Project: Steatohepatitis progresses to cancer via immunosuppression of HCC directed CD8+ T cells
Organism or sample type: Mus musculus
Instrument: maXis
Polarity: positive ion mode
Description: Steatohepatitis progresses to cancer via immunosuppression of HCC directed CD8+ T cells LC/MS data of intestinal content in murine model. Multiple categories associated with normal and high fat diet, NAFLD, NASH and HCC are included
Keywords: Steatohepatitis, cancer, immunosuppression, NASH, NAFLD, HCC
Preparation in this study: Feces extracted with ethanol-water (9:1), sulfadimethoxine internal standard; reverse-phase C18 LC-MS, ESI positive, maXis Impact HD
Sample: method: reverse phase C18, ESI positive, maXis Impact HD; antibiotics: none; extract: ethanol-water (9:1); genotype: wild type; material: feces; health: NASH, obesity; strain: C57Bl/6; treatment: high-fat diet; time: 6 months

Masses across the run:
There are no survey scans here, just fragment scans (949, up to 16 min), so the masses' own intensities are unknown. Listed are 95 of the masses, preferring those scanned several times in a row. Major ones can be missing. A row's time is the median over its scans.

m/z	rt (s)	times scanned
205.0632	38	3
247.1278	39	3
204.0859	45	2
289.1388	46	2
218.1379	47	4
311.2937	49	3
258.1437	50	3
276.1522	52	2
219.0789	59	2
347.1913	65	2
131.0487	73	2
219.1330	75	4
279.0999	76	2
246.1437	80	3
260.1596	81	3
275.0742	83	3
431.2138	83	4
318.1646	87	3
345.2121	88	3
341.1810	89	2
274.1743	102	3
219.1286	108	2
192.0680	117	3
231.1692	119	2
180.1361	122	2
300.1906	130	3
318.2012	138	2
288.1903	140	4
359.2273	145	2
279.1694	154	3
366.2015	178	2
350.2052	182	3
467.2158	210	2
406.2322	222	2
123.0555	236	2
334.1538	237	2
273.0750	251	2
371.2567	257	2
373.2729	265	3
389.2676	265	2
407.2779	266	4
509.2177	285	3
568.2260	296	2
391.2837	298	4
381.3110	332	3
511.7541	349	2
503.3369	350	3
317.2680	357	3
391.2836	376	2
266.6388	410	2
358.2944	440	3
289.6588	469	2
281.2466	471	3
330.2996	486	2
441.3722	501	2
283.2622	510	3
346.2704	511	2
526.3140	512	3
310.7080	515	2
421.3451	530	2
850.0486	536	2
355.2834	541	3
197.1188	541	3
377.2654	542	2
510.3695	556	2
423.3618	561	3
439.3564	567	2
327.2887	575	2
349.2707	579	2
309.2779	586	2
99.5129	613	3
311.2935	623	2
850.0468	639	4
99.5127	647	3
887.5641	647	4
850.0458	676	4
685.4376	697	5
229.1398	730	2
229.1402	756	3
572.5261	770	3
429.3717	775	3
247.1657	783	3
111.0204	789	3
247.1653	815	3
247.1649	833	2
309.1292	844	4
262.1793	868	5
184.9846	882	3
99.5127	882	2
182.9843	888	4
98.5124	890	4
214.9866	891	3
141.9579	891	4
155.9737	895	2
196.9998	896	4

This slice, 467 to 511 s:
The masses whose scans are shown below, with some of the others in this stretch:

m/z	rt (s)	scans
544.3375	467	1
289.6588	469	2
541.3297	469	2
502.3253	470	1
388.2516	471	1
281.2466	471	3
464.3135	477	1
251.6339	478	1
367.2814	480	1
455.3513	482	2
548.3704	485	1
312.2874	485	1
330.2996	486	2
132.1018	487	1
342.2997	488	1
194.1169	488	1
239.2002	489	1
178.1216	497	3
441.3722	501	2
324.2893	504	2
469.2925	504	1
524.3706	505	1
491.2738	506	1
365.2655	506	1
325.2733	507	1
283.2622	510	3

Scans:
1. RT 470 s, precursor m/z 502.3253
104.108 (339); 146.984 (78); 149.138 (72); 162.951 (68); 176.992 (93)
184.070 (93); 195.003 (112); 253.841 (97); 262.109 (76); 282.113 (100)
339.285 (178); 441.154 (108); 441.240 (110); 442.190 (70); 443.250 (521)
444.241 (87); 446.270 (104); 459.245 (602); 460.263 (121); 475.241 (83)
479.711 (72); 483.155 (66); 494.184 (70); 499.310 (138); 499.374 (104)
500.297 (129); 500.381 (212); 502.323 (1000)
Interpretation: Best ion formula, uncertain: C24H50NNaO6P+.

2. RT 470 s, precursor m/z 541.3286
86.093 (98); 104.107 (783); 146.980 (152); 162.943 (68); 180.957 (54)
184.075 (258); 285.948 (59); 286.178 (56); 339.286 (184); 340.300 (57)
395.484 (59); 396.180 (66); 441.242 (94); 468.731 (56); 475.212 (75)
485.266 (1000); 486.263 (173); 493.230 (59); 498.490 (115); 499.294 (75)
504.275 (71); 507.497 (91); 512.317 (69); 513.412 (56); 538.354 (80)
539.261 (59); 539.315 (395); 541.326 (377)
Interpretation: Neutral losses: C4H8 to 485.266. Low-mass fragments fit 104.107 C5H14NO+. Commonly read as 104.107 (choline), though other structures fit. Ranked ion formulas (unconfirmed): C28H49N2O6S+ 0.15.

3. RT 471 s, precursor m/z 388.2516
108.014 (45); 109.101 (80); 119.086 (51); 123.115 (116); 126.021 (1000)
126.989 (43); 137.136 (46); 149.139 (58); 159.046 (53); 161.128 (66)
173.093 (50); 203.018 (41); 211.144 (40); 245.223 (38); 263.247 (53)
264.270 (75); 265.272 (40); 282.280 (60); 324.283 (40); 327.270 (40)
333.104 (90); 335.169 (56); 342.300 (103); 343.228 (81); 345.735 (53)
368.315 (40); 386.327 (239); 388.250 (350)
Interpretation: C20H38NO4S+; most likely C20H37NO4S as [M+H]+. No structure assigned. Likely class: Fatty Acyls.
Peaks: 109.101 = C8H13+; 119.086 = C9H11+; 126.021 = C2H8NO3S+; 159.046 = C7H11O2S+; 282.280 = C18H36NO+; 343.228 = C19H35O3S+ (loss of CH3NO); 388.250 = C20H38NO4S+ precursor

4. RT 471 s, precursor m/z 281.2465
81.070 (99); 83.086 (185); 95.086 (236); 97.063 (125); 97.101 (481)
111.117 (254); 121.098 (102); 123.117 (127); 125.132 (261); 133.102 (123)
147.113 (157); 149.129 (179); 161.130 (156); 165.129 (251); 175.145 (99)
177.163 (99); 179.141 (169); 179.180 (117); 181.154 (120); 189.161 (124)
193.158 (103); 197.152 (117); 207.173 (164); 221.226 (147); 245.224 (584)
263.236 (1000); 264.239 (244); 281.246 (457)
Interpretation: C18H33O2+; most likely C18H32O2 as [M+H]+. No structure assigned.
Peaks: 81.070 = C6H9+; 83.086 = C6H11+; 95.086 = C7H11+; 97.063 = C6H9O+; 97.101 = C7H13+; 111.117 = C8H15+; 123.117 = C9H15+; 125.132 = C9H17+; 133.102 = C10H13+; 177.163 = C13H21+; 179.180 = C13H23+; 193.158 = C13H21O+ (loss of C5H12O); 197.152 = C12H21O2+ (loss of C6H12); 207.173 = C14H23O+ (loss of C4H10O); 221.226 = C16H29+ (loss of C2H4O2); 245.224 = C18H29+ (loss of 2 H2O); 263.236 = C18H31O+ (loss of H2O); 281.246 = C18H33O2+ precursor

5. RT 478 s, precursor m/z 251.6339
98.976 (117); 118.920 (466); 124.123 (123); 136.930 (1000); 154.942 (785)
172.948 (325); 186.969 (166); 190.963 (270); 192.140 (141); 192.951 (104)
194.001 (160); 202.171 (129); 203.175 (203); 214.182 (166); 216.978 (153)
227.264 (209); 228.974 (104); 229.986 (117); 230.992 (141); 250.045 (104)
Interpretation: Reads as inorganic or metal-containing ion.

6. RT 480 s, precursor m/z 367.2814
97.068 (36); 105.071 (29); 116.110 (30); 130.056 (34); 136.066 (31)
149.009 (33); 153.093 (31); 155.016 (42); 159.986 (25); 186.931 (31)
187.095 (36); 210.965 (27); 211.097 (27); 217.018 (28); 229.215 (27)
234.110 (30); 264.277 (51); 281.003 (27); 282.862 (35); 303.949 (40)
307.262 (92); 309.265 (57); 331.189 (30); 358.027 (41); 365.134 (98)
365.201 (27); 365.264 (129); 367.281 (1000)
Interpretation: Composition C20H40NaO4+; not identified further. This ion alone may not settle the call.

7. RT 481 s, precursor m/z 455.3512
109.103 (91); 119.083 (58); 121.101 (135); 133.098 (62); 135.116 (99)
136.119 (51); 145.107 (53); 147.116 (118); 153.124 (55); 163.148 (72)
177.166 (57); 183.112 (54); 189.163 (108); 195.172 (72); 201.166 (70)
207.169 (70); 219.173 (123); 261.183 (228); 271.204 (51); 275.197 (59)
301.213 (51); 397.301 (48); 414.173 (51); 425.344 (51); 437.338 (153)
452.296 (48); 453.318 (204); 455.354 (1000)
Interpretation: Composition C30H47O3+; not identified further.

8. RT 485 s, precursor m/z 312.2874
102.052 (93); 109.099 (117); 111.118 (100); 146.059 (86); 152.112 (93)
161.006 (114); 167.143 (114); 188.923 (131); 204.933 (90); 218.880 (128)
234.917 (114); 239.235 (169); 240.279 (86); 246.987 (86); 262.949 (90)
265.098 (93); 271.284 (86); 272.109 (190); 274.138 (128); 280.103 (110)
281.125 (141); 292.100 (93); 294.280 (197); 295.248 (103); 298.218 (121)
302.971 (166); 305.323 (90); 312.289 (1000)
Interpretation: Best ion formula, uncertain: C19H38NO2+.

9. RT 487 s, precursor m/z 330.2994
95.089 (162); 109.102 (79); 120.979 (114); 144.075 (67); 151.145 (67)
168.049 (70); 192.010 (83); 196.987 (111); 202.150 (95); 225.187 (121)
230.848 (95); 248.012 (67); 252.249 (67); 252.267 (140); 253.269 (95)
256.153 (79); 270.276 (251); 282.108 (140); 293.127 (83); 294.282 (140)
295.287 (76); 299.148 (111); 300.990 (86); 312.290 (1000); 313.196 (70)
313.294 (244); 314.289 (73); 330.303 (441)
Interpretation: Composition C19H40NO3+; not identified further.

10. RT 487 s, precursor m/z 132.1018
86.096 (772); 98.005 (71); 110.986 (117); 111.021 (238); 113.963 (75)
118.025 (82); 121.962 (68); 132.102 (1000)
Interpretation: [M+H]+ of C6H13NO2; a weak lead is Leucine, CC(C)CC(N)C(=O)O or something close to it. Likely class: Carboxylic acids and derivatives. This scan alone may not settle the call.
Peaks: 86.096 = C5H12N+ (loss of CH2O2); 132.102 = C6H14NO2+ precursor

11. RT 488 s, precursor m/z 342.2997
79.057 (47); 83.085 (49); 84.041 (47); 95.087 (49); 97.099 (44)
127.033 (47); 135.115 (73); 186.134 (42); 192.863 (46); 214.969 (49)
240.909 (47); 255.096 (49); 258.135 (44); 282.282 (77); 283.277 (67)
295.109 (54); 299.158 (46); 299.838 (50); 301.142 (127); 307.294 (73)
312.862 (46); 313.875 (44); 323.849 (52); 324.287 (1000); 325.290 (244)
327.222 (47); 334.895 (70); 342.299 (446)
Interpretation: C20H40NO3+; most likely C20H39NO3 as [M+H]+. No structure assigned.
Peaks: 83.085 = C6H11+; 324.287 = C20H38NO2+ (loss of H2O); 342.299 = C20H40NO3+ precursor

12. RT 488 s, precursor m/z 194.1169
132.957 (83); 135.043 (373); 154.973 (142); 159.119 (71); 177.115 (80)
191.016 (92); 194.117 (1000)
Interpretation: C11H16NO2+; most likely C11H15NO2 as [M+H]+. No structure assigned.
Peaks: 135.043 = C8H7O2+ (loss of C3H9N); 194.117 = C11H16NO2+ precursor
Candidates for C11H15NO2 [M+H]+, with the chance of each: 1,3-Benzodioxolylbutanamine, CCC(N)Cc1ccc2c(c1)OCO2, p=0.09; N-(1,3-benzodioxol-5-ylmethyl)propan-2-amine, CC(C)NCc1ccc2c(c1)OCO2, p=0.04; none of these, p=0.87

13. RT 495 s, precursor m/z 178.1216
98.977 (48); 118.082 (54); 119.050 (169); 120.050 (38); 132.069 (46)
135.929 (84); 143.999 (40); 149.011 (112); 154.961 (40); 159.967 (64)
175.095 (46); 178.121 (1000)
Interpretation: Composition C11H16NO+; not identified further. This scan alone may not settle the call.

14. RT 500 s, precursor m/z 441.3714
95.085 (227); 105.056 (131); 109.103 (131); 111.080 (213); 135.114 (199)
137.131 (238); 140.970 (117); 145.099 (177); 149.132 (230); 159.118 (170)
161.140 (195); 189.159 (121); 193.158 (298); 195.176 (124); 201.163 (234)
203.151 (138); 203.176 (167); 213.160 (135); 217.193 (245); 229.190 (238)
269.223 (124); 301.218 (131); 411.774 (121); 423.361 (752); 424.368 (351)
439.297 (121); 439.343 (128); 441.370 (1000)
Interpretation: Composition C30H49O2+; not identified further.

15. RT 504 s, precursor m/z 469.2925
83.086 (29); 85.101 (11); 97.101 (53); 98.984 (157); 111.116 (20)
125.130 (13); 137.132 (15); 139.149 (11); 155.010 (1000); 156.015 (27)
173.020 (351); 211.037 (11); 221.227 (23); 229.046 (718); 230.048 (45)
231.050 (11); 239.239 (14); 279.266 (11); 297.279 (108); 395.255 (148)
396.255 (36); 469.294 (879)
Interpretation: [M+H]+ of LPG O-16:1, C22H45O8P.
Peaks: 97.101 = C7H13+; 98.984 = H4O4P+; 155.010 = C3H8O5P+; 173.020 = C3H10O6P+; 229.046 = C6H14O7P+; 297.279 = C19H37O2+; 395.255 = C19H40O6P+ (loss of C3H6O2); 469.294 = C22H46O8P+ precursor

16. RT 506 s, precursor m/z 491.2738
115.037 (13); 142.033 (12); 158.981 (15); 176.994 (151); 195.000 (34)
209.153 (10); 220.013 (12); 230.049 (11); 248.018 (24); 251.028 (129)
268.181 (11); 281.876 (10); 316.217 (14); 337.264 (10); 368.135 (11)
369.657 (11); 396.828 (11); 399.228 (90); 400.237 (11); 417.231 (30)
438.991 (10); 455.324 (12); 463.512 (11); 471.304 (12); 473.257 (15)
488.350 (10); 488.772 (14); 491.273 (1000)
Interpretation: Comes out with scan 15, and the two masses fit one molecule, C22H45O8P, as [M+H]+ there and [M+Na]+ here. The ion is then C22H45NaO8P+.

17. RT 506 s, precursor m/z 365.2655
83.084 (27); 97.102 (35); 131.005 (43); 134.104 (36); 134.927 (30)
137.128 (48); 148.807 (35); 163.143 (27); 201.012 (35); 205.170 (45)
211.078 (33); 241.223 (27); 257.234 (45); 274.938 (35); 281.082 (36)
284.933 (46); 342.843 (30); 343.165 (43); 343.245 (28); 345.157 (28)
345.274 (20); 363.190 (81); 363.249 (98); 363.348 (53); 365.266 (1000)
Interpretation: Low-mass fragments fit 163.143 C7H19N2O2+, 97.102 C7H13+.

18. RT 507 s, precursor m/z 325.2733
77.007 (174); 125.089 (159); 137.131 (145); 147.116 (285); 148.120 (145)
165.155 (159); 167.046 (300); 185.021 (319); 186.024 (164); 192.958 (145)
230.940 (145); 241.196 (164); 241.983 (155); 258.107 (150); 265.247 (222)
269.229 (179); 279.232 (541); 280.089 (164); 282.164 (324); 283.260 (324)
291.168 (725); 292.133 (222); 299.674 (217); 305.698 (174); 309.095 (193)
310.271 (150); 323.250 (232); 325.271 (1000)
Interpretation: Best ion formula, uncertain: C20H37O3+. Some main peaks are unassigned, so the spectrum may be mixed.

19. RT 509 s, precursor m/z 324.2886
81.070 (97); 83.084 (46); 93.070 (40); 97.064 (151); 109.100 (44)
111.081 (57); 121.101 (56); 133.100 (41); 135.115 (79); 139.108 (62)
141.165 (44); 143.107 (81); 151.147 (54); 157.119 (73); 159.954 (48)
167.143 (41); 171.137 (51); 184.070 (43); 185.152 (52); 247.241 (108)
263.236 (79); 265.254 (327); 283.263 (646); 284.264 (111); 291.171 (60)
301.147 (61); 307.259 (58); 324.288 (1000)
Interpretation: Best ion formula, uncertain: C20H38NO2+.
Peaks: 81.070 = C6H9+; 93.070 = C7H9+; 97.064 = C6H9O+; 109.100 = C8H13+; 111.081 = C7H11O+; 121.101 = C9H13+; 133.100 = C10H13+; 143.107 = C8H15O2+; 151.147 = C11H19+; 167.143 = C11H19O+; 171.137 = C10H19O2+; 185.152 = C11H21O2+; 247.241 = C18H31+ (loss of C2H7NO2); 263.236 = C18H31O+ (loss of C2H7NO); 265.254 = C18H33O+ (loss of C2H5NO); 283.263 = C18H35O2+ (loss of C2H3N); 324.288 = C20H38NO2+ precursor

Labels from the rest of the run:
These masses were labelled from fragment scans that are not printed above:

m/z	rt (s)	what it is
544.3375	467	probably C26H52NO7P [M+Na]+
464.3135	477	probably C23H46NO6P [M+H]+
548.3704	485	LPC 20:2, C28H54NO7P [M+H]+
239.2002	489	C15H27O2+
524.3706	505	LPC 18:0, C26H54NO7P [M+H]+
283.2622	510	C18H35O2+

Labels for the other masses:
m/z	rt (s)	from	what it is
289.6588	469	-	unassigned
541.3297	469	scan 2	unassigned
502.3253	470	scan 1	tentatively C24H50NNaO6P+
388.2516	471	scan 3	probably C20H37NO4S [M+H]+
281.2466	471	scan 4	probably C18H32O2 [M+H]+
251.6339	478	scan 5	probably an inorganic or metal-containing ion
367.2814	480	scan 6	probably C20H40NaO4+
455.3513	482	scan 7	probably C30H47O3+
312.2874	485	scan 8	tentatively C19H38NO2+
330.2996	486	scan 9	probably C19H40NO3+
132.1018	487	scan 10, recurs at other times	tentatively Leucine or an isomer, C6H13NO2 [M+H]+ (perhaps background, or a peak's tail)
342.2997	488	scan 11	probably C20H39NO3 [M+H]+
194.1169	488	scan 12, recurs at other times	probably C11H15NO2 [M+H]+ (perhaps background, or a peak's tail)
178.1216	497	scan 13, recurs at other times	probably C11H16NO+ (perhaps background, or a peak's tail)
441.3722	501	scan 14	probably C30H49O2+
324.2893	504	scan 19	tentatively C20H38NO2+
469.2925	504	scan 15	LPG O-16:1, C22H45O8P [M+H]+
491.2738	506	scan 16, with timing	probably [M+Na]+ of the molecule that gives 469.2925 (LPG O-16:1)
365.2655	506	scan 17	unassigned
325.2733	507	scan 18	tentatively C20H37O3+ (the spectrum may be mixed)

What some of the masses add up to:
- At 504 s, 2 masses probably come from one molecule, LPG O-16:1 (C22H45O8P): 469.2925 [M+H]+ and 491.2738 [M+Na]+.